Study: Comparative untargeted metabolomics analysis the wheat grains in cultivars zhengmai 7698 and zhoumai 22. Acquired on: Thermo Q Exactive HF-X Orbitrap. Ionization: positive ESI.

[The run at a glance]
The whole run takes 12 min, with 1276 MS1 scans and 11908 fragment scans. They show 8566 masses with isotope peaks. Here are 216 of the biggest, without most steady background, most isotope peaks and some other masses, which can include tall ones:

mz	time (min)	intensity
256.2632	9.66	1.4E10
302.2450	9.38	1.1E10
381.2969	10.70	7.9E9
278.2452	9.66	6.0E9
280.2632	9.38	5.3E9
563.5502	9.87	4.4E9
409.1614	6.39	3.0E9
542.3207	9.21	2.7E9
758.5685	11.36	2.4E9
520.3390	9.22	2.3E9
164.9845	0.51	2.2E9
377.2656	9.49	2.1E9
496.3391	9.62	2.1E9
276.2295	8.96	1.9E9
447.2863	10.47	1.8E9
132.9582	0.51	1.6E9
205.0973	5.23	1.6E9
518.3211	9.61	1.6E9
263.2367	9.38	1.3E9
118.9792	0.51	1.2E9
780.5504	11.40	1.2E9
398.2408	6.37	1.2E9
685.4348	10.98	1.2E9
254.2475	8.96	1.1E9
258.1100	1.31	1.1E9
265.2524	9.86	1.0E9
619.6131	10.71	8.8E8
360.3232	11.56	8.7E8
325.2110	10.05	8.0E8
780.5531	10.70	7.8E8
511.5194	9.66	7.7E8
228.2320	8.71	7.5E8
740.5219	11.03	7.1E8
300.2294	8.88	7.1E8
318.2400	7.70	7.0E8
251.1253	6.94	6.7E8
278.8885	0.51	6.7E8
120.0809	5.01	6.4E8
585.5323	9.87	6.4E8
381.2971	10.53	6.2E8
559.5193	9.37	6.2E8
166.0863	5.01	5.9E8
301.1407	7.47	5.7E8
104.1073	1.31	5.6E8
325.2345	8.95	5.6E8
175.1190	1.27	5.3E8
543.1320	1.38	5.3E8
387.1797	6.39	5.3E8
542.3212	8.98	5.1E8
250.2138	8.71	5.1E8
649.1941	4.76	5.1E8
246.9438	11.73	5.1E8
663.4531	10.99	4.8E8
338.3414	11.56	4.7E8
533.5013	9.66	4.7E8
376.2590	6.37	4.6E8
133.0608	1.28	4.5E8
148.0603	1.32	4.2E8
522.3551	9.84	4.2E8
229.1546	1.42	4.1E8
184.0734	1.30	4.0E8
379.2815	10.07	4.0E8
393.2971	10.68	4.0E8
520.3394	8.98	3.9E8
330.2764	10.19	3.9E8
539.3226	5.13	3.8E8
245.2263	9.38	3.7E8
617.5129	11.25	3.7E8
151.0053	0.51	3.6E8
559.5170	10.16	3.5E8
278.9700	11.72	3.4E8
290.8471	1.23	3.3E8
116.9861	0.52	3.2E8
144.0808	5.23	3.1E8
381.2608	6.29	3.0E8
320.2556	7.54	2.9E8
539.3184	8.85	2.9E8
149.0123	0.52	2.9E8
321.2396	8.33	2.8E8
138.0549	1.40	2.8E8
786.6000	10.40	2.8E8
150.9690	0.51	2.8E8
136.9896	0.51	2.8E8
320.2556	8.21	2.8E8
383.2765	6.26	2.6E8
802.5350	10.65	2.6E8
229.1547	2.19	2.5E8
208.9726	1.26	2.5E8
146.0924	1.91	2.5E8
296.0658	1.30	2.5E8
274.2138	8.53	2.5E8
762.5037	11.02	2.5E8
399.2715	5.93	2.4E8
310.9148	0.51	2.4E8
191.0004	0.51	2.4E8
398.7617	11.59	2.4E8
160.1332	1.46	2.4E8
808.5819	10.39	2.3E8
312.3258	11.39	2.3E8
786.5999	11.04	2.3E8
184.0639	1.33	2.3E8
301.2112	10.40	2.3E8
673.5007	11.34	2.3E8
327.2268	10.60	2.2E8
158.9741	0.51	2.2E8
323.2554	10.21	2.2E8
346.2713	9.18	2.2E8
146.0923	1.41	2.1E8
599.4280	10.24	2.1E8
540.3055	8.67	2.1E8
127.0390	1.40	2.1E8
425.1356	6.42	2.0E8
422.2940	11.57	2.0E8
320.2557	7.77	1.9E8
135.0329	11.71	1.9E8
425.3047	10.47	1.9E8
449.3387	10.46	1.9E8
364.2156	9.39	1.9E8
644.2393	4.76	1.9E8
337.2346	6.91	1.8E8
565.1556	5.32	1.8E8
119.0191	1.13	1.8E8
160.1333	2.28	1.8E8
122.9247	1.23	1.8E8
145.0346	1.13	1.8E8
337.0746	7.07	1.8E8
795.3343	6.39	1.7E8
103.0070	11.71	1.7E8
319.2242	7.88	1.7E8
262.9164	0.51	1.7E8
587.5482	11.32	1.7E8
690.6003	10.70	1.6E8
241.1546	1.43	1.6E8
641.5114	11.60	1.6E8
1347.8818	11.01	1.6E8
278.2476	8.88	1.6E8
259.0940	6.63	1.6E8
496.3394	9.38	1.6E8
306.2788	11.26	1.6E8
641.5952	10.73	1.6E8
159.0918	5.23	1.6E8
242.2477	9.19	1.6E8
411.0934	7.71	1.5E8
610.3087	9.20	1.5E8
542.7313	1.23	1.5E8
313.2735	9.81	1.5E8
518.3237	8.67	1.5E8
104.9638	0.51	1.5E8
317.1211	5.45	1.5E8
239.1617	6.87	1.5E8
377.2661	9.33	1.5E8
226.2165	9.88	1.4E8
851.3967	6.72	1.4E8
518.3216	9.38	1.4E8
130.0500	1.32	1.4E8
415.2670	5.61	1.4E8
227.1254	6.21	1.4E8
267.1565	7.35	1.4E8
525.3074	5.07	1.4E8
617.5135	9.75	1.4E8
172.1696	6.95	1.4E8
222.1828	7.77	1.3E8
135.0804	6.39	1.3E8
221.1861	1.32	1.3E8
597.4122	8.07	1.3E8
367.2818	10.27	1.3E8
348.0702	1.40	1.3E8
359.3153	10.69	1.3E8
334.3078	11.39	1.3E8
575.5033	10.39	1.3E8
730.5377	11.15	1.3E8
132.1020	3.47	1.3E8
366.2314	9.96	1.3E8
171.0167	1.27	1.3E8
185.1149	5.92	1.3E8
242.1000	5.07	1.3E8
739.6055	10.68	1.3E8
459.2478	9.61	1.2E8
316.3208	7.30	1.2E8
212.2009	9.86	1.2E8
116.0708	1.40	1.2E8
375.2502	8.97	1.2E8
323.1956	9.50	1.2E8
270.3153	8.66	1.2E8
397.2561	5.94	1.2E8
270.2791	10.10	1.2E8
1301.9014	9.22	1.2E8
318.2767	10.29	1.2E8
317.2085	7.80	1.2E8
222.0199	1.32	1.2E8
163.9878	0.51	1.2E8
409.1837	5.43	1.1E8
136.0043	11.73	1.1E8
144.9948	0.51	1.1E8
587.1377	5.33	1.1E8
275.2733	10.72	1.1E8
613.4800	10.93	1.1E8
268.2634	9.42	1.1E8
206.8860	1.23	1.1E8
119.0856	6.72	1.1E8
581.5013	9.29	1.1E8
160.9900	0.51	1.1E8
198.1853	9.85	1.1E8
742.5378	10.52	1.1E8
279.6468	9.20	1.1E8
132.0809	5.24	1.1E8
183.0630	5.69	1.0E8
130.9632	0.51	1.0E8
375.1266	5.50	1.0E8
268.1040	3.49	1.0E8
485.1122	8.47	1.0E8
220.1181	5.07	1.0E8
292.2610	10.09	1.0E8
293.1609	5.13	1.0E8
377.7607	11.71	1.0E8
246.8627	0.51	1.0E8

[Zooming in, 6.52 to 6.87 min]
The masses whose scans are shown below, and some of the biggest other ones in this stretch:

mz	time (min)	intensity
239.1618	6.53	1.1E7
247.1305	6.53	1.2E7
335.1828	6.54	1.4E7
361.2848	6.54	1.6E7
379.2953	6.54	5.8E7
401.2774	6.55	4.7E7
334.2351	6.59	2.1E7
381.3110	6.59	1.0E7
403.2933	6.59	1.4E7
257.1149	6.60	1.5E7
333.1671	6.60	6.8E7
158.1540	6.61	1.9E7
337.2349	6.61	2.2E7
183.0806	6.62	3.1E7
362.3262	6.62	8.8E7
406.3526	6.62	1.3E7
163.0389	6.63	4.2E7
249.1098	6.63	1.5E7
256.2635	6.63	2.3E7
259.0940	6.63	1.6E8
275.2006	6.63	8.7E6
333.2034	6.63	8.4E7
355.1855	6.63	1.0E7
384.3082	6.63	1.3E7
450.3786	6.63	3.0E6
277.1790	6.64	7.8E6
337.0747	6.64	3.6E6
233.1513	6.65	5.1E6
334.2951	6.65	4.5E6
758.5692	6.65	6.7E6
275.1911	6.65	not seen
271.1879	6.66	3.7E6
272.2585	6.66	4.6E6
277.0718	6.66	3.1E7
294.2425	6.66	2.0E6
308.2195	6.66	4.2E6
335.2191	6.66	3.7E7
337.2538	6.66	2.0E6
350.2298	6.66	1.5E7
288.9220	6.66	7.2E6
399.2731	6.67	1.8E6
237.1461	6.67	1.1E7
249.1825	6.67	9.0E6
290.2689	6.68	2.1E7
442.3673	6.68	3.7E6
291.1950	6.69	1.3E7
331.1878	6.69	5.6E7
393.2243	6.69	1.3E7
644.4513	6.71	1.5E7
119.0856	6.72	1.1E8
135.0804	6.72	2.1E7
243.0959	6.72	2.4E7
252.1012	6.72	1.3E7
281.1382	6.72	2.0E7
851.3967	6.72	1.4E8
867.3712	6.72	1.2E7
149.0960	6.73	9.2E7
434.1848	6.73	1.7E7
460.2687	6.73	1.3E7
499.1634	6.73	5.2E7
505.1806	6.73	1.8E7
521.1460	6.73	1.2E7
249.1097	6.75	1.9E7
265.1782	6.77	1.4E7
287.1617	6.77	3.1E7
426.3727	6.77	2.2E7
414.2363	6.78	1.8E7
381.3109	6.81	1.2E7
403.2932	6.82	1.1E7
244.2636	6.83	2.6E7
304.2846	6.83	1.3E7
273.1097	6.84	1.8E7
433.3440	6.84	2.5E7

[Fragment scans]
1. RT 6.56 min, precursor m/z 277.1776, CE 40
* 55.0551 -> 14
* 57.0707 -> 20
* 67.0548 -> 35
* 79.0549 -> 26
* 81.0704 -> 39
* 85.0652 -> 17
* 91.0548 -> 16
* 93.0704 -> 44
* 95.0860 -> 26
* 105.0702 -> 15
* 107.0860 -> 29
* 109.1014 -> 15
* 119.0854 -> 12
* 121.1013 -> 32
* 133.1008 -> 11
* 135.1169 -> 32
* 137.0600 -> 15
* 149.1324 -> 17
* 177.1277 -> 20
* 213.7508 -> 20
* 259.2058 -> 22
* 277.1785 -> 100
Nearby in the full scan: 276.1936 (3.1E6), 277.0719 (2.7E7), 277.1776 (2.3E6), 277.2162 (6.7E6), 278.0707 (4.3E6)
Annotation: Best ion formula, uncertain: C15H26NaO3+. Estimated probability 0.72. The spectrum may be mixed.
Peak formulas, by exact mass: 55.0551 = C4H7+; 57.0707 = C4H9+; 67.0548 = C5H7+; 79.0549 = C6H7+; 81.0704 = C6H9+; 85.0652 = C5H9O+; 91.0548 = C7H7+; 93.0704 = C7H9+; 95.0860 = C7H11+; 105.0702 = C8H9+; 107.0860 = C8H11+; 109.1014 = C8H13+; 119.0854 = C9H11+; 121.1013 = C9H13+; 133.1008 = C10H13+; 135.1169 = C10H15+; 137.0600 = C8H9O2+; 149.1324 = C11H17+; 177.1277 = C12H17O+; 277.1785 = C15H26NaO3+ (precursor)

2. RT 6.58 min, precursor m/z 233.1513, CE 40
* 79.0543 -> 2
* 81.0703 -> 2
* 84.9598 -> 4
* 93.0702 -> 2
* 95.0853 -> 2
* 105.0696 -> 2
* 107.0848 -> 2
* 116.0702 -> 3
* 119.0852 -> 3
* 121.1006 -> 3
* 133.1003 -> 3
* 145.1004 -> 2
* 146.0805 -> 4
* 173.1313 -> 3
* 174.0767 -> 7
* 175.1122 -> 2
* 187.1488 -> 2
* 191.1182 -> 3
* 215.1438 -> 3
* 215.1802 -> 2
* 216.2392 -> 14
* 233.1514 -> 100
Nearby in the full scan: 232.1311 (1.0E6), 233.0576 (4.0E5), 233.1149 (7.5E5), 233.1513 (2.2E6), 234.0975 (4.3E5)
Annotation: Mass differences fit C2H4O2 to 173.1313. Fragments with one fitting formula: 95.0853 C7H11+, 93.0702 C7H9+, 81.0703 C6H9+, 79.0543 C6H7+. No confident formula. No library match.

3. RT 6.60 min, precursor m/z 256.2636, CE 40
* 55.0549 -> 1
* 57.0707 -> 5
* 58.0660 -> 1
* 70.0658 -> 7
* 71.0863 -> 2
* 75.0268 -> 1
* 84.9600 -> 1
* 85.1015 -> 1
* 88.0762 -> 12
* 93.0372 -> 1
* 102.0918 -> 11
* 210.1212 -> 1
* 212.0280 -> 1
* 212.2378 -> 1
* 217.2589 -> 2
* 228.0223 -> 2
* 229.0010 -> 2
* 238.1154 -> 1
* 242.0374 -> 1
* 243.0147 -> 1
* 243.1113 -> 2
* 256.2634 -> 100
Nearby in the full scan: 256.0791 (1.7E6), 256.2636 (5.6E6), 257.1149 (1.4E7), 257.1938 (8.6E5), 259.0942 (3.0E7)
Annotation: Tentatively 4-Dodecylmorpholine, CCCCCCCCCCCCN1CCOCC1 or a related isomer (C16H33NO, [M+H]+). Estimated probability 0.56.
Peak formulas, by exact mass: 55.0549 = C4H7+; 57.0707 = C4H9+; 58.0660 = C3H8N+; 70.0658 = C4H8N+; 71.0863 = C5H11+; 85.1015 = C6H13+; 88.0762 = C4H10NO+; 102.0918 = C5H12NO+; 212.2378 = C14H30N+; 256.2634 = C16H34NO+ (precursor)

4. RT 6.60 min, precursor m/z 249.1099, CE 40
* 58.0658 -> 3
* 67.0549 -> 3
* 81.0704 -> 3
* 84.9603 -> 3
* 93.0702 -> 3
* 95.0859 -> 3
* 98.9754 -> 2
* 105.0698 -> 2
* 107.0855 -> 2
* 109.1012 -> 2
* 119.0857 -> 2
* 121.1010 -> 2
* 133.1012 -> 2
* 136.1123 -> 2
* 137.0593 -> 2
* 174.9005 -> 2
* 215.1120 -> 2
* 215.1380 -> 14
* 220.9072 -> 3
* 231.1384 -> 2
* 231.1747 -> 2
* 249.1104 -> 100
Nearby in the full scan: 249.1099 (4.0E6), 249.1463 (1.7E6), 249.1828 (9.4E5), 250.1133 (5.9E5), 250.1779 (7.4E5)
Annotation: Fragments with one fitting formula: 133.1012 C10H13+, 121.1010 C9H13+, 119.0857 C9H11+, 109.1012 C8H13+, 107.0855 C8H11+, 105.0698 C8H9+, 95.0859 C7H11+, 93.0702 C7H9+, 81.0704 C6H9+, 67.0549 C5H7+, 58.0658 C3H8N+. No confident formula. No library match.

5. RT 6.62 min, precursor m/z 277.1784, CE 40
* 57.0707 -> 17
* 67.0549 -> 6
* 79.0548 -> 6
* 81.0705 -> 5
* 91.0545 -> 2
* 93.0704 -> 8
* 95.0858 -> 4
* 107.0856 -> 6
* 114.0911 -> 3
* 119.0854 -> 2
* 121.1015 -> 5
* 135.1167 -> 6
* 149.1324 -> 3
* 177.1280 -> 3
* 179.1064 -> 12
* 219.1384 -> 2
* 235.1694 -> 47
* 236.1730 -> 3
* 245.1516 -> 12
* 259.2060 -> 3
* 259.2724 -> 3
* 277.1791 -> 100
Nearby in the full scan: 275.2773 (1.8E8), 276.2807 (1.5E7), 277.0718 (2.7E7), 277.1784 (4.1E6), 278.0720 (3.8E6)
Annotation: Ion formula C17H25O3+; adduct and structure open. Estimated probability 1.00.
Peak formulas, by exact mass: 57.0707 = C4H9+; 67.0549 = C5H7+; 79.0548 = C6H7+; 81.0705 = C6H9+; 91.0545 = C7H7+; 93.0704 = C7H9+; 95.0858 = C7H11+; 107.0856 = C8H11+; 119.0854 = C9H11+; 121.1015 = C9H13+; 135.1167 = C10H15+; 149.1324 = C11H17+; 177.1280 = C12H17O+; 179.1064 = C11H15O2+; 219.1384 = C14H19O2+; 235.1694 = C15H23O2+; 277.1791 = C17H25O3+ (precursor)

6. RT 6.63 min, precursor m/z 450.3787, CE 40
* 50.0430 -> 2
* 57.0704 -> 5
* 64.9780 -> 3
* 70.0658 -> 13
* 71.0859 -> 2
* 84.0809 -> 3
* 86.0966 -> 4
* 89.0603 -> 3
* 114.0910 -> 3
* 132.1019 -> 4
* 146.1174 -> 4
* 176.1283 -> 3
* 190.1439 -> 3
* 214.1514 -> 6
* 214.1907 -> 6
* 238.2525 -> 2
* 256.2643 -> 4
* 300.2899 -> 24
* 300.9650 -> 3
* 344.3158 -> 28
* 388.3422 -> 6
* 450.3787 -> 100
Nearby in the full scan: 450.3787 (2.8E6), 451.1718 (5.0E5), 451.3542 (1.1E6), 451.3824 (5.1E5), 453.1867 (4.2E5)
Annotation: Tentatively CCCCCCCCCCCCN(CCOCCOCCO)CCOCCOCCO or a related isomer (C24H51NO6, [M+H]+). Estimated probability 0.52.
Peak formulas, by exact mass: 57.0704 = C4H9+; 70.0658 = C4H8N+; 71.0859 = C5H11+; 84.0809 = C5H10N+; 86.0966 = C5H12N+; 114.0910 = C6H12NO+; 132.1019 = C6H14NO2+; 146.1174 = C7H16NO2+; 176.1283 = C8H18NO3+; 190.1439 = C9H20NO3+; 238.2525 = C16H32N+; 256.2643 = C16H34NO+; 300.2899 = C18H38NO2+; 344.3158 = C20H42NO3+; 388.3422 = C22H46NO4+; 450.3787 = C24H52NO6+ (precursor)
Structure candidates for C24H51NO6 [M+H]+, most likely first: CCCCCCCCCCCCN(CCOCCOCCO)CCOCCOCCO 0.40; CCCCCCCCCCCCN(CCOCCO)CCOCCOCCOCCO (in silico) 0.04; none of these 0.56

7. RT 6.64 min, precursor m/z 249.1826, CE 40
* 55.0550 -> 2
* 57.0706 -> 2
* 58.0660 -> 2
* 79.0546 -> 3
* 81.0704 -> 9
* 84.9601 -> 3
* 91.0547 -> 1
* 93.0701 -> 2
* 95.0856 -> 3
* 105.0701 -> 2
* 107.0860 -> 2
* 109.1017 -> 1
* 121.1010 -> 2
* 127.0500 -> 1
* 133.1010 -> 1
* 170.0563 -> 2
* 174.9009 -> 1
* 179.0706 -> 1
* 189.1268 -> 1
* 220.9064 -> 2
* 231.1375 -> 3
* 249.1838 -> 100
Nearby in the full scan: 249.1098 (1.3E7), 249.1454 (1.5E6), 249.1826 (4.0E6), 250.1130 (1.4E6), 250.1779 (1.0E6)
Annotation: Fragments with one fitting formula: 109.1017 C8H13+, 95.0856 C7H11+, 81.0704 C6H9+, 58.0660 C3H8N+, 57.0706 C4H9+, 55.0550 C4H7+. No confident formula. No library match. The spectrum may be mixed.

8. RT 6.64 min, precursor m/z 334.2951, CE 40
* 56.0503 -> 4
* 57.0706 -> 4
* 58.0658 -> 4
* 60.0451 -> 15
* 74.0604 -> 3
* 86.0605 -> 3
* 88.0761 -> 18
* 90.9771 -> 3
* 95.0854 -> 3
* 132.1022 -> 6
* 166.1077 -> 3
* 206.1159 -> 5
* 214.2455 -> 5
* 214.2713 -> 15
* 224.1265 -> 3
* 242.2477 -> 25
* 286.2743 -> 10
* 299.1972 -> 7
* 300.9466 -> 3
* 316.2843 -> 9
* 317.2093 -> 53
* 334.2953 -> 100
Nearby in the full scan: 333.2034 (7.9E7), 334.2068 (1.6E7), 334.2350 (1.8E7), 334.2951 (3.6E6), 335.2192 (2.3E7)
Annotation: Best ion formula, uncertain: C18H40NO4+. Estimated probability 0.50. The spectrum may be mixed.
Peak formulas, by exact mass: 56.0503 = C3H6N+; 57.0706 = C4H9+; 58.0658 = C3H8N+; 60.0451 = C2H6NO+; 74.0604 = C3H8NO+; 86.0605 = C4H8NO+; 88.0761 = C4H10NO+; 95.0854 = C7H11+; 132.1022 = C6H14NO2+; 166.1077 = C6H16NO4+; 242.2477 = C15H32NO+; 286.2743 = C17H36NO2+; 316.2843 = C18H38NO3+; 334.2953 = C18H40NO4+ (precursor)

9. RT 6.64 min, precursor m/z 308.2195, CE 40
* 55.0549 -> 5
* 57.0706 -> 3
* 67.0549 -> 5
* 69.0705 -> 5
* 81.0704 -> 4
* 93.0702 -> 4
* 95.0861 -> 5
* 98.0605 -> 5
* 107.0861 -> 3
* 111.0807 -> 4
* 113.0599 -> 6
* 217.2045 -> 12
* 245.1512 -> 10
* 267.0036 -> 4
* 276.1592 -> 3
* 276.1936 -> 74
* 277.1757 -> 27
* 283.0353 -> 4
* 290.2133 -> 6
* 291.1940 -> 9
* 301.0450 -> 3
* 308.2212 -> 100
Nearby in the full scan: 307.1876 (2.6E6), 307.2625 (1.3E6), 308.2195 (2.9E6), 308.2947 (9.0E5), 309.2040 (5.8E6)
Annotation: Best ion formula, uncertain: C16H31NNaO3+. This ion alone may not settle the call. Estimated probability 0.88.
Peak formulas, by exact mass: 55.0549 = C4H7+; 57.0706 = C4H9+; 67.0549 = C5H7+; 69.0705 = C5H9+; 81.0704 = C6H9+; 93.0702 = C7H9+; 95.0861 = C7H11+; 98.0605 = C5H8NO+; 107.0861 = C8H11+; 111.0807 = C7H11O+; 113.0599 = C6H9O2+; 276.1936 = C15H27NNaO2+; 291.1940 = C16H28NaO3+; 308.2212 = C16H31NNaO3+ (precursor)

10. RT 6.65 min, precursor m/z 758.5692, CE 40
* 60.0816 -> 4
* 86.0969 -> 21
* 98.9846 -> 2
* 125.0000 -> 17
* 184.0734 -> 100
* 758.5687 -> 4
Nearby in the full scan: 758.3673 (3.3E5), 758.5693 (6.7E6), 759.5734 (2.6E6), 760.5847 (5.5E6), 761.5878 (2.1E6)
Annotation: PC 34:2, C42H80NO8P, [M+H]+; phosphatidylcholine by its class-specific fragments.
Peak formulas, by exact mass: 86.0969 = C5H12N+; 125.0000 = C2H6O4P+; 184.0734 = C5H15NO4P+; 758.5687 = C42H81NO8P+ (precursor)

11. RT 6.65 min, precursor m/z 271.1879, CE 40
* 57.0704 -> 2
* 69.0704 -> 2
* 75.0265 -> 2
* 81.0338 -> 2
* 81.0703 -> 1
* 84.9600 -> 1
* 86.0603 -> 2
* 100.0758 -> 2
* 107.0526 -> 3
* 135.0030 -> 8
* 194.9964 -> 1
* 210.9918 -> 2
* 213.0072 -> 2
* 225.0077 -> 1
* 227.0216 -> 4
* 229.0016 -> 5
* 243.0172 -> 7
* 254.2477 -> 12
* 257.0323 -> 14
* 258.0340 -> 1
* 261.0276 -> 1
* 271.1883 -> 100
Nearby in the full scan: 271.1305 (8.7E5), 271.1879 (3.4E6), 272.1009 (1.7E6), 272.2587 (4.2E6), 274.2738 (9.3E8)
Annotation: Fragments with one fitting formula: 69.0704 C5H9+, 57.0704 C4H9+. No confident formula. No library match.

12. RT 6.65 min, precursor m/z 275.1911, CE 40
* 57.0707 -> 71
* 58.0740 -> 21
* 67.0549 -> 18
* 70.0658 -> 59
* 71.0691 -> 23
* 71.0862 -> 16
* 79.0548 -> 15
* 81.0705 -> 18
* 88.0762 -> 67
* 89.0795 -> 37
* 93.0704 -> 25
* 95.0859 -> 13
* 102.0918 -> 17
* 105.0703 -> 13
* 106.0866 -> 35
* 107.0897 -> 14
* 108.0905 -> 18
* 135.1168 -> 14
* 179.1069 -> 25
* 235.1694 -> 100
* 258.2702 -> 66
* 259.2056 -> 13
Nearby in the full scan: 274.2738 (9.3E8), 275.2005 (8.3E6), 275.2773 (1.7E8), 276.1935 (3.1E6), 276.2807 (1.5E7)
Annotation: Fragments with one fitting formula: 102.0918 C5H12NO+, 88.0762 C4H10NO+, 71.0862 C5H11+, 70.0658 C4H8N+, 67.0549 C5H7+, 57.0707 C4H9+. Often a marker: 70.0658 (proline immonium); isomers are possible. No confident formula. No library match.

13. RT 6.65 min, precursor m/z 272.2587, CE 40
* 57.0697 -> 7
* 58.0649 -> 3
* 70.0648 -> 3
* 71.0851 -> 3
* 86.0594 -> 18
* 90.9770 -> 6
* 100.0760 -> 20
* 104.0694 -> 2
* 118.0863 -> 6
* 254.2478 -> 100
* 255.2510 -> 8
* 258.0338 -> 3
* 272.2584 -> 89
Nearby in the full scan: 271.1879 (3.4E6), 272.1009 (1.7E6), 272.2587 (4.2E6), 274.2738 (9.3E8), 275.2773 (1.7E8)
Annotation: Ion C16H34NO2+, likely [M+H]+ of C16H33NO2; structure open. Estimated probability 0.79.
Peak formulas, by exact mass: 57.0697 = C4H9+; 86.0594 = C4H8NO+; 100.0760 = C5H10NO+; 118.0863 = C5H12NO2+; 254.2478 = C16H32NO+; 272.2584 = C16H34NO2+ (precursor)
Structure candidates for C16H33NO2 [M+H]+, most likely first: CCCCCCCCCCCCN1CCOC(O)C1 (in silico) 0.11; none of these 0.89

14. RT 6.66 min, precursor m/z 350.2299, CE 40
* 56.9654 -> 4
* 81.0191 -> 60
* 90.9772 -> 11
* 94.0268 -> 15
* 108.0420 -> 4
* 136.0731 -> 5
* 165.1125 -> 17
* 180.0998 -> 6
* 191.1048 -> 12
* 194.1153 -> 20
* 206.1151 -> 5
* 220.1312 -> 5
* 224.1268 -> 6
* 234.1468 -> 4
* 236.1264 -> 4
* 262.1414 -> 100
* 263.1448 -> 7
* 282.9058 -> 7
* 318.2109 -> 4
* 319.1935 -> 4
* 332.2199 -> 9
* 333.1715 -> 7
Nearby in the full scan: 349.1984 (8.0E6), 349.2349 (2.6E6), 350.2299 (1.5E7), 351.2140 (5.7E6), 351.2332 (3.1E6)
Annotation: Candidate ion formulas, none certain: C18H33NNaO4+ 0.15. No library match.

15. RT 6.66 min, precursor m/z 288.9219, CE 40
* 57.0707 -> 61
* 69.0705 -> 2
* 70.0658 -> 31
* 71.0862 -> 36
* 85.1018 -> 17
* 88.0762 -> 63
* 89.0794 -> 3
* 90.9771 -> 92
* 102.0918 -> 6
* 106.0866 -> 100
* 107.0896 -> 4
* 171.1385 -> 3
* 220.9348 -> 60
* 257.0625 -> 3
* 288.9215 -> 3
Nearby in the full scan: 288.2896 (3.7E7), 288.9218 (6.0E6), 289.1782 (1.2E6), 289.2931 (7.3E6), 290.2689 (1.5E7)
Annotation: Likely inorganic or metal-containing ion. Estimated probability 0.80. The spectrum may be mixed.

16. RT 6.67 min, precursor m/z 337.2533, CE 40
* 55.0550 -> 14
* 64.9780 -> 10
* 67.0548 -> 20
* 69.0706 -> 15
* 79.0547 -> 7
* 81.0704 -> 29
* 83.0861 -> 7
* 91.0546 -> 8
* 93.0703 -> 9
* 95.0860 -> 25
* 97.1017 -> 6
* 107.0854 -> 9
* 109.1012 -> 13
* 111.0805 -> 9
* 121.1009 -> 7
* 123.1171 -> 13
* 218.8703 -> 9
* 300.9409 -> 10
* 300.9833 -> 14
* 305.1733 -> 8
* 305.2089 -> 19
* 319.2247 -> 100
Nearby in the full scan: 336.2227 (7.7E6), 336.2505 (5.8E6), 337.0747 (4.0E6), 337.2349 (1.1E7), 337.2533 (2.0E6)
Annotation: Fragments with one fitting formula: 123.1171 C9H15+, 121.1009 C9H13+, 109.1012 C8H13+, 107.0854 C8H11+, 97.1017 C7H13+, 95.0860 C7H11+, 93.0703 C7H9+, 91.0546 C7H7+, 83.0861 C6H11+, 81.0704 C6H9+, 79.0547 C6H7+, 69.0706 C5H9+, 67.0548 C5H7+, 55.0550 C4H7+. No confident formula. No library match. The spectrum may be mixed.

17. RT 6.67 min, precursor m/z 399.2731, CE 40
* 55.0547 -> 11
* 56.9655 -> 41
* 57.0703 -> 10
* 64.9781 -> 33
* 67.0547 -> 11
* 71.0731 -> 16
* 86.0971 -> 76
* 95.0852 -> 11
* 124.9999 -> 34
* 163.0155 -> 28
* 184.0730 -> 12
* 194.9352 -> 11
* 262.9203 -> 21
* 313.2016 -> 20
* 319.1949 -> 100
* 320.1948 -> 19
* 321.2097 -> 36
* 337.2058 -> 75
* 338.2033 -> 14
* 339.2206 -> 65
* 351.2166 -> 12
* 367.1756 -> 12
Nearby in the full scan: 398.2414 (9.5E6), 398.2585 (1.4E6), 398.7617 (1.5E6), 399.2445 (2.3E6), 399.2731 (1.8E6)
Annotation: Fragments with one fitting formula: 95.0852 C7H11+, 86.0971 C5H12N+, 67.0547 C5H7+, 57.0703 C4H9+, 55.0547 C4H7+. No confident formula. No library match. The spectrum may be mixed.

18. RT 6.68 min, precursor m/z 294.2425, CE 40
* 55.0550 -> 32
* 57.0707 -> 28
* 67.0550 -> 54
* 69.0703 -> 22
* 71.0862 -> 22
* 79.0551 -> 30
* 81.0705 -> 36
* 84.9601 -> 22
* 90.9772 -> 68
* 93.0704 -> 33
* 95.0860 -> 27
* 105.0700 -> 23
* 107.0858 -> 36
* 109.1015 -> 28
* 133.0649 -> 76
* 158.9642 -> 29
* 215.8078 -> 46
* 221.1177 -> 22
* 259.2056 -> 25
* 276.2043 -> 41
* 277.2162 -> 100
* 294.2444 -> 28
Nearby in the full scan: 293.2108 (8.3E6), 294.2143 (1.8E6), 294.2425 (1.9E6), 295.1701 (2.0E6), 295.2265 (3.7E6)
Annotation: Best ion formula, uncertain: C18H32NO2+. Estimated probability 0.83. The spectrum may be mixed.
Peak formulas, by exact mass: 55.0550 = C4H7+; 57.0707 = C4H9+; 67.0550 = C5H7+; 69.0703 = C5H9+; 71.0862 = C5H11+; 79.0551 = C6H7+; 81.0705 = C6H9+; 93.0704 = C7H9+; 95.0860 = C7H11+; 105.0700 = C8H9+; 107.0858 = C8H11+; 109.1015 = C8H13+; 133.0649 = C9H9O+; 259.2056 = C18H27O+; 277.2162 = C18H29O2+; 294.2444 = C18H32NO2+ (precursor)
Structure candidates for C18H31NO2 [M+H]+, most likely first: 18-aminooctadeca-9,12,15-trienoic acid, NCCC=CCC=CCC=CCCCCCCCC(=O)O 0.08; none of these 0.92

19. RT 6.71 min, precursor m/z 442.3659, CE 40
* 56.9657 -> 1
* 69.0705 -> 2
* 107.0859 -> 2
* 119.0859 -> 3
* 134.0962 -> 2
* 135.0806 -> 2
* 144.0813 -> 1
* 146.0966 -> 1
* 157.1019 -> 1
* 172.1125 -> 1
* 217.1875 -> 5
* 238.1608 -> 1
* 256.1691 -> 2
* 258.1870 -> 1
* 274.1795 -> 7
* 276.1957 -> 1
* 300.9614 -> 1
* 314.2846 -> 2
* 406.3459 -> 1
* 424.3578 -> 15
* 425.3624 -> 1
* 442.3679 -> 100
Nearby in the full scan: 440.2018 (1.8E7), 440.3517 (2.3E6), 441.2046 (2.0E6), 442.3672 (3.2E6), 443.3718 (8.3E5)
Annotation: Ion formula C29H48NO2+; adduct and structure open. Estimated probability 0.98.
Peak formulas, by exact mass: 69.0705 = C5H9+; 107.0859 = C8H11+; 119.0859 = C9H11+; 134.0962 = C9H12N+; 135.0806 = C9H11O+; 144.0813 = C10H10N+; 146.0966 = C10H12N+; 157.1019 = C12H13+; 172.1125 = C12H14N+; 238.1608 = C17H20N+; 256.1691 = C17H22NO+; 258.1870 = C17H24NO+; 276.1957 = C17H26NO2+; 314.2846 = C22H36N+; 424.3578 = C29H46NO+; 442.3679 = C29H48NO2+ (precursor)

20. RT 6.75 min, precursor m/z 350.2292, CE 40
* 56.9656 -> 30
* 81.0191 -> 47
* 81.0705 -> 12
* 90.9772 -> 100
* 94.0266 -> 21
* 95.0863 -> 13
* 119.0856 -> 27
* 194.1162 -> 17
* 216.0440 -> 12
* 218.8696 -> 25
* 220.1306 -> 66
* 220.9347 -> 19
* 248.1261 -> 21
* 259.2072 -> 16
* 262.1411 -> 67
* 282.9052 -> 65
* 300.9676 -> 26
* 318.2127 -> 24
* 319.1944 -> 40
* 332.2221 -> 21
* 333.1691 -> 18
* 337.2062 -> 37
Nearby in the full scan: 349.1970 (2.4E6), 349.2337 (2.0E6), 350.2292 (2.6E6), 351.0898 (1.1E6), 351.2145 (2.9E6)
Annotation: Fragments with one fitting formula: 119.0856 C9H11+, 95.0863 C7H11+, 81.0705 C6H9+. No confident formula. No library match.

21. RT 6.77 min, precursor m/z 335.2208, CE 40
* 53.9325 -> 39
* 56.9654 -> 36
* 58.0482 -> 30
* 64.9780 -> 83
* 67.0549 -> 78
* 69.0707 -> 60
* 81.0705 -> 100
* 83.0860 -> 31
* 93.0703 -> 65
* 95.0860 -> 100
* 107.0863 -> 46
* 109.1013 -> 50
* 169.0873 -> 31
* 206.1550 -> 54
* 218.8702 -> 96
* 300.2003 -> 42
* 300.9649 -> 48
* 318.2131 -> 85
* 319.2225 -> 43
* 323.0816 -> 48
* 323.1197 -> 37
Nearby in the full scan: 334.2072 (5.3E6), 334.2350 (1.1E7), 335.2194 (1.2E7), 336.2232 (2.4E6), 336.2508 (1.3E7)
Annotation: Best ion formula, uncertain: C20H31O4+. Some main peaks are unassigned, so the spectrum may be mixed.

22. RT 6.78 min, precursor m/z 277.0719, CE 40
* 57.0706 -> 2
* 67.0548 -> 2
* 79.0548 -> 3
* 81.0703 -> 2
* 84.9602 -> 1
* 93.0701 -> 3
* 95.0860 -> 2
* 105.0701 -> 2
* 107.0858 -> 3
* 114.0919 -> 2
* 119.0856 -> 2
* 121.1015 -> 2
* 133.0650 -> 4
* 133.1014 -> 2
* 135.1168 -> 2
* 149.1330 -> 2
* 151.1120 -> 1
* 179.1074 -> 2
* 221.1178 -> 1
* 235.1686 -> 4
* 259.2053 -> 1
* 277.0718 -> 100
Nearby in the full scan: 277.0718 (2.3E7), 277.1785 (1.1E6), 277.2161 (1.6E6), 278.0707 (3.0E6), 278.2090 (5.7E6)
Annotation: Fragments with one fitting formula: 119.0856 C9H11+, 114.0919 C6H12NO+, 107.0858 C8H11+, 105.0701 C8H9+, 93.0701 C7H9+, 81.0703 C6H9+, 79.0548 C6H7+, 67.0548 C5H7+, 57.0706 C4H9+. No confident formula. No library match.

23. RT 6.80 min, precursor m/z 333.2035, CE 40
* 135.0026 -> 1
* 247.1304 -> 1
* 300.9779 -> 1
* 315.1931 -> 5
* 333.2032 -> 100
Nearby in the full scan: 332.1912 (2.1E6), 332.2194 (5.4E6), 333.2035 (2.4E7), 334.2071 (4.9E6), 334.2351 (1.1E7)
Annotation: Best ion formula, uncertain: C18H30NaO4+. Estimated probability 0.52.
Peak formulas, by exact mass: 247.1304 = C13H20NaO3+; 315.1931 = C18H28NaO3+; 333.2032 = C18H30NaO4+ (precursor)

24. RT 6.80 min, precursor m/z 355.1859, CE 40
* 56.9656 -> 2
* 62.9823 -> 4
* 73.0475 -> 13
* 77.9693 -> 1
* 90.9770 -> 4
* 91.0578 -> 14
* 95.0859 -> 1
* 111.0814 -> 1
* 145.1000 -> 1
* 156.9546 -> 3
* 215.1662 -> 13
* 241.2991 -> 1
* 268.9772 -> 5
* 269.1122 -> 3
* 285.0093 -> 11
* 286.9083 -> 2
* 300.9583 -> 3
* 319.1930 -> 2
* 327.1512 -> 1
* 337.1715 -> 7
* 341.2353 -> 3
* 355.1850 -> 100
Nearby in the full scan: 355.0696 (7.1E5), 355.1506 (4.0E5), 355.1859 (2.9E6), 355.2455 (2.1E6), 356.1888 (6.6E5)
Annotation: Reads as calcium adduct ion (CaC17H33NO2S+). Estimated probability 0.83. The spectrum may be mixed.

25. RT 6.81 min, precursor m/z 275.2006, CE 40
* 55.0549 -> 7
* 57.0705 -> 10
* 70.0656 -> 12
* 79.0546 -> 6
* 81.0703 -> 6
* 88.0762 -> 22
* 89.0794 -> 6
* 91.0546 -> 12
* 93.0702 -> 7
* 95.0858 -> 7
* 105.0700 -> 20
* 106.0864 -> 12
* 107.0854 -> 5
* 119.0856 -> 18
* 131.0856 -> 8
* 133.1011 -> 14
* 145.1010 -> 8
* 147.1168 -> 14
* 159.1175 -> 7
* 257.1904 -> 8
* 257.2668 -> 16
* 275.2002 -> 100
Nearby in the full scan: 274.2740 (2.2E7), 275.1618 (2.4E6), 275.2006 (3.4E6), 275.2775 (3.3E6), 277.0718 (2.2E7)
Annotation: Mass differences fit H2O to 257.1904. Fragments with one fitting formula: 159.1175 C12H15+, 147.1168 C11H15+, 145.1010 C11H13+, 133.1011 C10H13+, 131.0856 C10H11+, 119.0856 C9H11+, 107.0854 C8H11+, 105.0700 C8H9+, 95.0858 C7H11+, 93.0702 C7H9+, 91.0546 C7H7+, 81.0703 C6H9+, 79.0546 C6H7+, 70.0656 C4H8N+, 57.0705 C4H9+, 55.0549 C4H7+. Often a marker: 91.0546 (benzyl or tropylium), 70.0656 (proline immonium); isomers are possible. No confident formula. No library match. The spectrum may be mixed.

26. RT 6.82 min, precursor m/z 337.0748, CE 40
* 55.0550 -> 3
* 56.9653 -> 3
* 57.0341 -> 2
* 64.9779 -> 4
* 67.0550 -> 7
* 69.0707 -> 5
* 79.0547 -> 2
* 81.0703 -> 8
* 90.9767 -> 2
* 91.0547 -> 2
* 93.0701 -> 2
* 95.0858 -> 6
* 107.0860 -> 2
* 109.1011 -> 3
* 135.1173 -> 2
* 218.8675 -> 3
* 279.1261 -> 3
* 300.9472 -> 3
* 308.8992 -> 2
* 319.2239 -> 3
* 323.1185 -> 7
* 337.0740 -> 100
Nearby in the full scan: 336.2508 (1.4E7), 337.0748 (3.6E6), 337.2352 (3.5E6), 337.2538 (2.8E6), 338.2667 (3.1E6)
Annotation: Fragments with one fitting formula: 135.1173 C10H15+, 109.1011 C8H13+, 107.0860 C8H11+, 95.0858 C7H11+, 93.0701 C7H9+, 91.0547 C7H7+, 81.0703 C6H9+, 79.0547 C6H7+, 69.0707 C5H9+, 67.0550 C5H7+, 57.0341 C3H5O+, 55.0550 C4H7+. Often a marker: 91.0547 (benzyl or tropylium); isomers are possible. No confident formula. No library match. The spectrum may be mixed.

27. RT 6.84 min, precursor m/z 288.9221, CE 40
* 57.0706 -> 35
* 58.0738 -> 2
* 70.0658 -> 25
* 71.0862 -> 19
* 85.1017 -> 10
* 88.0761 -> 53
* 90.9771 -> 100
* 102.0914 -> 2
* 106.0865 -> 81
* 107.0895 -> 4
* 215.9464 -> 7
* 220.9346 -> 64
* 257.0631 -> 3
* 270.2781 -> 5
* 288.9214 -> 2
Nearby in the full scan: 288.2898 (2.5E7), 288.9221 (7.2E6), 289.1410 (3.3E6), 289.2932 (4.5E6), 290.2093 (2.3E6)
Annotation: Likely inorganic or metal-containing ion. Estimated probability 0.80. The spectrum may be mixed.

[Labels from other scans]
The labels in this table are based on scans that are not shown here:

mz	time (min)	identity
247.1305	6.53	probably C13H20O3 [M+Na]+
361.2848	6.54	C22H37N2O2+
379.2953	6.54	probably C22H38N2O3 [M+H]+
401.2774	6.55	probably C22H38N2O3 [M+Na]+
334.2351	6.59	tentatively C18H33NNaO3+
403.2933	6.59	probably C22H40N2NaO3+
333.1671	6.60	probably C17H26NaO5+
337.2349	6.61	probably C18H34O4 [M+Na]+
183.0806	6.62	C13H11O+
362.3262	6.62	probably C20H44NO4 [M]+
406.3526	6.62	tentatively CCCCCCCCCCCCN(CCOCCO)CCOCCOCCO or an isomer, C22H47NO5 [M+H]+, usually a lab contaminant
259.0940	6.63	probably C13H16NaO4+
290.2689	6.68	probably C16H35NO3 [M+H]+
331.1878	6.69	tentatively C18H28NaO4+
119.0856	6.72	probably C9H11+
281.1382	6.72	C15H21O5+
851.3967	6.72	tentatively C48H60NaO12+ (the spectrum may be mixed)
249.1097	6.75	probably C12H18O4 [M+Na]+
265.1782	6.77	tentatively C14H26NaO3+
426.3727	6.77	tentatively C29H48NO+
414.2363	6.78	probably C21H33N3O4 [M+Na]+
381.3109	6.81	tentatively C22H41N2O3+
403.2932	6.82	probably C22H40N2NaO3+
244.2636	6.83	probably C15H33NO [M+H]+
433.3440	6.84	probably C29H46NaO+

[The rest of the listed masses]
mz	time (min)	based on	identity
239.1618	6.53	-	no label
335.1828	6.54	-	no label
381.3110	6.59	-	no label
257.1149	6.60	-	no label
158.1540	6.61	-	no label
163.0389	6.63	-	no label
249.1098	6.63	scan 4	no label
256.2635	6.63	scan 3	tentatively 4-Dodecylmorpholine or an isomer, C16H33NO [M+H]+, usually a lab contaminant
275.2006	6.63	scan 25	no label
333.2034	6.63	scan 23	tentatively C18H30NaO4+
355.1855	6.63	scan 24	probably a calcium adduct ion
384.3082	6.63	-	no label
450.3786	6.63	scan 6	tentatively CCCCCCCCCCCCN(CCOCCOCCO)CCOCCOCCO or an isomer, C24H51NO6 [M+H]+, usually a lab contaminant
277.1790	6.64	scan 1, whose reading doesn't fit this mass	no label
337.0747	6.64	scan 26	no label
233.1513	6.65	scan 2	no label
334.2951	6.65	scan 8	tentatively C18H40NO4+ (the spectrum may be mixed)
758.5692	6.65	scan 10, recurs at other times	PC 34:2, C42H80NO8P [M+H]+ (perhaps background, or a peak's tail)
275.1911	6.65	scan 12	no label
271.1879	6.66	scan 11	no label
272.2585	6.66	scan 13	probably C16H33NO2 [M+H]+
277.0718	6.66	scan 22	no label
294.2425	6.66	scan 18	tentatively C18H32NO2+ (the spectrum may be mixed)
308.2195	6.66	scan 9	tentatively C16H31NNaO3+
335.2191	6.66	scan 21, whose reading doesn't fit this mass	no label
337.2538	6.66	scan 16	no label
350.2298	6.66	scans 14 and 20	no label
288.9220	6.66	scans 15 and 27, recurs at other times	probably an inorganic or metal-containing ion (perhaps background, or a peak's tail)
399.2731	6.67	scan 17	no label
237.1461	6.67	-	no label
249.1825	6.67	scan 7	no label
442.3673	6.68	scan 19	C29H48NO2+
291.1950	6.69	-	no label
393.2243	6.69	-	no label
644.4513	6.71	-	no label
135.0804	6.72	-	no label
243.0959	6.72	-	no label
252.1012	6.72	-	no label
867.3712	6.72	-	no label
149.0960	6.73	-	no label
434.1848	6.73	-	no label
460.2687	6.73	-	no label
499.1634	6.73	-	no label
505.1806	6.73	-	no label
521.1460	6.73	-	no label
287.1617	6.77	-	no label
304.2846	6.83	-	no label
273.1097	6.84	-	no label